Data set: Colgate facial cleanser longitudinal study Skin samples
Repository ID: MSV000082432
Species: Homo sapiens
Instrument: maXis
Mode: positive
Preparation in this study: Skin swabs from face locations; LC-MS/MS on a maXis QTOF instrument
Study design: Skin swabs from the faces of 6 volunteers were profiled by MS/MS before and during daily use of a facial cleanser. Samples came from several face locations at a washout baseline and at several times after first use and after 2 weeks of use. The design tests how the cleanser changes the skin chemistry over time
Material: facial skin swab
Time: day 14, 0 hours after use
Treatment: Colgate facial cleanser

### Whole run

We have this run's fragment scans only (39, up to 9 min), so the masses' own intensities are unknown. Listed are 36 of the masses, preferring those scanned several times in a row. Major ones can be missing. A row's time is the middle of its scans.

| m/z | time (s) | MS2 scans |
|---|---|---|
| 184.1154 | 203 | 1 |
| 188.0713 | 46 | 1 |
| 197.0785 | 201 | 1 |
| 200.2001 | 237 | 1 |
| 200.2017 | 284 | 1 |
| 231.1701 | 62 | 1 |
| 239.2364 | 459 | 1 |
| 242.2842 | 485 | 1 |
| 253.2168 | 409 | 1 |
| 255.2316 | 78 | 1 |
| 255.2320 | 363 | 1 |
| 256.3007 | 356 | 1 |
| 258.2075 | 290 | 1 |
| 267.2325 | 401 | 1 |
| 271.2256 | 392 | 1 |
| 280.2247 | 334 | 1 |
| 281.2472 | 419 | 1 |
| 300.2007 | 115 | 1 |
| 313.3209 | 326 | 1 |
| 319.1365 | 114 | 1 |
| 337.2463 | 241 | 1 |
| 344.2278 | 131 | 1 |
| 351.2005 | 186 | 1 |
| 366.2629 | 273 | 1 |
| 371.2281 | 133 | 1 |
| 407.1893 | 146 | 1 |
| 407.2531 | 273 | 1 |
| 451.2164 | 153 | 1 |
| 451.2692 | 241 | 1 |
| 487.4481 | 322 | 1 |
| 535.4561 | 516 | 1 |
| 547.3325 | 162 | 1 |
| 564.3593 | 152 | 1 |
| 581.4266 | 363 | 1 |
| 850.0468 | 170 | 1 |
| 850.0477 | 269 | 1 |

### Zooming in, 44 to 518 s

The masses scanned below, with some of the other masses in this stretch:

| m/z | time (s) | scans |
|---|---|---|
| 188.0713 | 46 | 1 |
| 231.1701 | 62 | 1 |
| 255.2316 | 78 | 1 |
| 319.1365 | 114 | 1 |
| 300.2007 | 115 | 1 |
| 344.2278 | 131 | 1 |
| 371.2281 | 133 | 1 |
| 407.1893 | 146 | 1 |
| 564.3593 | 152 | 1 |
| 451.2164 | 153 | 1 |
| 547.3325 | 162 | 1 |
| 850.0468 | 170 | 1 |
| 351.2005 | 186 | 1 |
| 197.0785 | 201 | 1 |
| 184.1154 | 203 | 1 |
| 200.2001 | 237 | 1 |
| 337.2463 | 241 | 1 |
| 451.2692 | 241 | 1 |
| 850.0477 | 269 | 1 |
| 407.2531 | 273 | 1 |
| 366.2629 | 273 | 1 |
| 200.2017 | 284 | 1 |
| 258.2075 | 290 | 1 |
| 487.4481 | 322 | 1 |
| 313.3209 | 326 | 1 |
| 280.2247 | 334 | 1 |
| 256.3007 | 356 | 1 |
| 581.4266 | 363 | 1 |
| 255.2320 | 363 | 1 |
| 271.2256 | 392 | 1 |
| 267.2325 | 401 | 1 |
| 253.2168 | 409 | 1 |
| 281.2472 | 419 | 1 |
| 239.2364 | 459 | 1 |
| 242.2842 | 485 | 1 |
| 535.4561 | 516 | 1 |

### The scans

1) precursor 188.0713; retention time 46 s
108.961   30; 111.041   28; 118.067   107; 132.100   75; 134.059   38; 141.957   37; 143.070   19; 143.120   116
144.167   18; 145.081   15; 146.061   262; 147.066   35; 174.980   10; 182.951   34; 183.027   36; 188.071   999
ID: Mass differences fit C2H2O to 146.061. Fragments: 146.061 C9H8NO+, 134.059 C8H8NO+. The ion is C11H10NO2+.

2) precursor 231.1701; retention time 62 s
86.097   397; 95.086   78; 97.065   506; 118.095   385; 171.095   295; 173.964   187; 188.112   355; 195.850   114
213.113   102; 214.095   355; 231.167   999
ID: Fragment formulas: 97.065 C6H9O+, 95.086 C7H11+, 86.097 C5H12N+. Tentative composition C11H23N2O3+.

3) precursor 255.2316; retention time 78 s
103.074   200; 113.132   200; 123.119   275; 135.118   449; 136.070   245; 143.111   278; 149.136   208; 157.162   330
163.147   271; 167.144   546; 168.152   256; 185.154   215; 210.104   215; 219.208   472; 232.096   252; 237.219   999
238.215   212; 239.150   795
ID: Low-mass fragments fit 167.144 C11H19O+, 113.132 C8H17+. No formula scored well. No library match.

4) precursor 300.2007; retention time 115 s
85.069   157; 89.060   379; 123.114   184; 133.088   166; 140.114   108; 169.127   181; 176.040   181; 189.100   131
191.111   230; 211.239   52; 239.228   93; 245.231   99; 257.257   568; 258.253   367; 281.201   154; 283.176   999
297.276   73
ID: Tentative composition C12H30NO7+. This spectrum alone may not be enough to confirm it.

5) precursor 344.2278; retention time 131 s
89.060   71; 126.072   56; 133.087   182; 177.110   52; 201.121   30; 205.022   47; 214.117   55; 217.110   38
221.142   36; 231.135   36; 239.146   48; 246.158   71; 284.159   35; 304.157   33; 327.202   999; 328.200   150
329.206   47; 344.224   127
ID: Mass differences fit NH3 to 327.202. Low-mass fragments fit 89.060 C4H9O2+. No formula scored well. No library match.

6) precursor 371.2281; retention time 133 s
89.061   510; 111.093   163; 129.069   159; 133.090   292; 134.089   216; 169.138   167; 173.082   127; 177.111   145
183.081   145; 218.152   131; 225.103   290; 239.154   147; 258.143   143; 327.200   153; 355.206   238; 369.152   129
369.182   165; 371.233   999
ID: Low-mass fragments fit 129.069 C10H9+, 111.093 C6H11N2+. No formula scored well. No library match.

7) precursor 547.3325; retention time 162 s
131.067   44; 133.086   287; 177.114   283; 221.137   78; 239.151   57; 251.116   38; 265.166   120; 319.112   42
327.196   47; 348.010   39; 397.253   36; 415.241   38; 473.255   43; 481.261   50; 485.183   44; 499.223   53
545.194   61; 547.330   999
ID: Assigned product ions: 481.261 C22H41O11+, 473.255 C20H41O12+, 265.166 C12H25O6+, 221.137 C10H21O5+, 133.086 C6H13O3+. [M+H]+ of C24H50O13, probably dodecaethylene glycol, OCCOCCOCCOCCOCCOCCOCCOCCOCCOCCOCCOCCO.

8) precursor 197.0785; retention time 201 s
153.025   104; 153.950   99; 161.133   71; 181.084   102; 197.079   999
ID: Tentative composition C8H14NaO4+.

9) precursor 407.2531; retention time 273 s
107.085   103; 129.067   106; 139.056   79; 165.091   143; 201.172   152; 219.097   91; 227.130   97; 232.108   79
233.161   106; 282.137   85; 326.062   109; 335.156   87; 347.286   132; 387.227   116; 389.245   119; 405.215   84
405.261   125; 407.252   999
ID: Mass differences fit H2O to 389.245. Low-mass fragments fit 107.085 C8H11+. No formula scored well. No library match.

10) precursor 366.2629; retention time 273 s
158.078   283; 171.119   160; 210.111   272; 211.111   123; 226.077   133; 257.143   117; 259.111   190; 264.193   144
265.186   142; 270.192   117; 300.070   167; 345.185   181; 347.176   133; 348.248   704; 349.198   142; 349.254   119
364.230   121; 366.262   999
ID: Tentative composition C21H36NO4+. Some main peaks are unassigned, so the spectrum may be mixed.

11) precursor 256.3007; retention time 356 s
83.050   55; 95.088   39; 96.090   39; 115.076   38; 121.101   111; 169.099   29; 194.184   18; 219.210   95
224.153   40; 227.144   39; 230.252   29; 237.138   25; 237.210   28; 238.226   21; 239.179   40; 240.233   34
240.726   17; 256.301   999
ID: No formula scored well. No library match.

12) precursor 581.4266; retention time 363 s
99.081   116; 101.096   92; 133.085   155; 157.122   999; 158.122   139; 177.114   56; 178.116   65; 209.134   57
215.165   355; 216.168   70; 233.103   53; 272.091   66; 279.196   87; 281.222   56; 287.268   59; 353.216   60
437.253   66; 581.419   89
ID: Assigned ions: 279.196 C17H27O3+, 215.165 C12H23O3+, 157.122 C9H17O2+, 133.085 C6H13O3+, 101.096 C6H13O+, 99.081 C6H11O+. Tentative composition C30H61O10+.

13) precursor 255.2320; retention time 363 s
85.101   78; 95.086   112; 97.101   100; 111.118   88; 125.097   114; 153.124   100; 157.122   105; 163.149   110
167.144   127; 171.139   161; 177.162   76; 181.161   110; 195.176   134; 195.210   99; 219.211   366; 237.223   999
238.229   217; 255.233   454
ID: Mass differences fit H2O to 237.223, 2 H2O to 219.211. Assigned product ions: 219.211 C16H27+, 171.139 C10H19O2+. The ion is C16H31O2+.

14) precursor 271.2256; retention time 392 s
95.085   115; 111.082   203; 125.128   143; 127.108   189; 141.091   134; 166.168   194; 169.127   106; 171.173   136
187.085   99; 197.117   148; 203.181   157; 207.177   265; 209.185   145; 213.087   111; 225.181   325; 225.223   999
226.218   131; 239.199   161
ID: Mass differences fit CH4O to 239.199. Fragments: 239.199 C15H27O2+, 225.223 C15H29O+, 203.181 C15H23+, 171.173 C11H23O+, 141.091 C8H13O2+, 95.085 C7H11+. Likely formula C16H30O3 ([M+H]+, ion C16H31O3+).

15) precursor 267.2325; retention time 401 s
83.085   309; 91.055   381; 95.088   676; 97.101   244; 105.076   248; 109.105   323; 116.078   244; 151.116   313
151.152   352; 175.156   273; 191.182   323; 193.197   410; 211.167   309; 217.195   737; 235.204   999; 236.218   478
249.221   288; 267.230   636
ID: Mass differences fit H2O to 249.221. A weak lead: FA 16:2 methyl ester, C17H30O2, [M+H]+. Some main peaks are unassigned, so the spectrum may be mixed.

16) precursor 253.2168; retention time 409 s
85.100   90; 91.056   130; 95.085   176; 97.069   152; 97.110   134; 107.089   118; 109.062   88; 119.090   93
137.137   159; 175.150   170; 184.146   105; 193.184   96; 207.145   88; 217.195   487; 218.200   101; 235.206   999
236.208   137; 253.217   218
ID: Assigned ions: 235.206 C16H27O+, 217.195 C16H25+, 95.085 C7H11+. Likely formula C16H28O2 ([M+H]+, ion C16H29O2+).
Chance of each structure for C16H28O2 [M+H]+: 12-pentyl-1-oxacyclododec-7-en-2-one, CCCCCC1CCCC=CCCCCC(=O)O1 0.38 | 5-hexyl-2-pentyl-2,3-dihydropyran-6-one, CCCCCCC1=CCC(CCCCC)OC1=O 0.06 | 5-[3-(2,4-diethylcyclopentyl)propyl]oxolan-2-one, CCC1CC(CC)C(CCCC2CCC(=O)O2)C1 0.06 | none of these 0.50

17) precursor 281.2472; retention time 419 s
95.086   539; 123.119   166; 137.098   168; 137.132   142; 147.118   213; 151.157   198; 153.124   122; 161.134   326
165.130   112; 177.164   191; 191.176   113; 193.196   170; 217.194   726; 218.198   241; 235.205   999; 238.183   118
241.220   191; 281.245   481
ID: Mass differences fit C2H6O to 235.205. Fragments: 235.205 C16H27O+, 217.194 C16H25+, 193.196 C14H25+, 177.164 C13H21+, 147.118 C11H15+, 95.086 C7H11+. A weak lead: FA 16:2 ethyl ester, C18H32O2, [M+H]+.

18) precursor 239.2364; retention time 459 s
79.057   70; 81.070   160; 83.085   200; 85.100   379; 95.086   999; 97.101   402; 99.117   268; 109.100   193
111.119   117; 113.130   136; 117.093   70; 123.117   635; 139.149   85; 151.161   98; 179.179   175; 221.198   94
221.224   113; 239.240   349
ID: Fragment formulas: 123.117 C9H15+, 97.101 C7H13+, 95.086 C7H11+, 85.100 C6H13+. The ion is C16H31O+.

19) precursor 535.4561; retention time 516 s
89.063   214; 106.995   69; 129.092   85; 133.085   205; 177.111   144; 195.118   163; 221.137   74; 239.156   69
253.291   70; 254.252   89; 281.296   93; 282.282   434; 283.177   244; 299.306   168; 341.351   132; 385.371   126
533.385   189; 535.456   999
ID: Fragments: 283.177 C12H27O7+, 129.092 C7H13O2+. Tentative composition C30H63O7+.

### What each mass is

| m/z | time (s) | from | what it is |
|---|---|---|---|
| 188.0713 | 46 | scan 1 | probably C11H10NO2+ |
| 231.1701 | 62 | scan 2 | tentatively C11H23N2O3+ |
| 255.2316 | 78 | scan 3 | not assigned |
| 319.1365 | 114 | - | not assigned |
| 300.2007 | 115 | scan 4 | tentatively C12H30NO7+ |
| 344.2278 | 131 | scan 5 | not assigned |
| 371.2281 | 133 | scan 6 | not assigned |
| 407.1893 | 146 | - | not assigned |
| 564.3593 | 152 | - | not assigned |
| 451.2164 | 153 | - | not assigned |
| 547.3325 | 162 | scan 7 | likely dodecaethylene glycol, C24H50O13 [M+H]+, usually a lab contaminant |
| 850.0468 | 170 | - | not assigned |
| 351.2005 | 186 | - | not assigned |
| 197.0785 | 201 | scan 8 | tentatively C8H14NaO4+ |
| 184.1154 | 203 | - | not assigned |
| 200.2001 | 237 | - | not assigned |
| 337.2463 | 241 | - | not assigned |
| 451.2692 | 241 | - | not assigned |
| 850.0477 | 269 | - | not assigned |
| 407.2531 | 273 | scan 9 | not assigned |
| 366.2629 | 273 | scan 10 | tentatively C21H36NO4+ (the spectrum may be mixed) |
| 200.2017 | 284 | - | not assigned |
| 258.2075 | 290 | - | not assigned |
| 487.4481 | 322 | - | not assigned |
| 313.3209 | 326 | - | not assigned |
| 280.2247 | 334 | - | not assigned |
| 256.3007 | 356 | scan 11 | not assigned |
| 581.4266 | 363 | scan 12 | tentatively C30H61O10+ |
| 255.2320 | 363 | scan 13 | probably C16H31O2+ |
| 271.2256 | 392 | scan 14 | probably C16H30O3 [M+H]+ |
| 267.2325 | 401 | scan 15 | tentatively FA 16:2 methyl ester, C17H30O2 [M+H]+ (the spectrum may be mixed) |
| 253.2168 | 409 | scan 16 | probably C16H28O2 [M+H]+ |
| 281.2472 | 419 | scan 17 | tentatively FA 16:2 ethyl ester, C18H32O2 [M+H]+ |
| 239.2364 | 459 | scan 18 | C16H31O+ |
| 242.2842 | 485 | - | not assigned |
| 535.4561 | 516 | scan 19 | tentatively C30H63O7+ |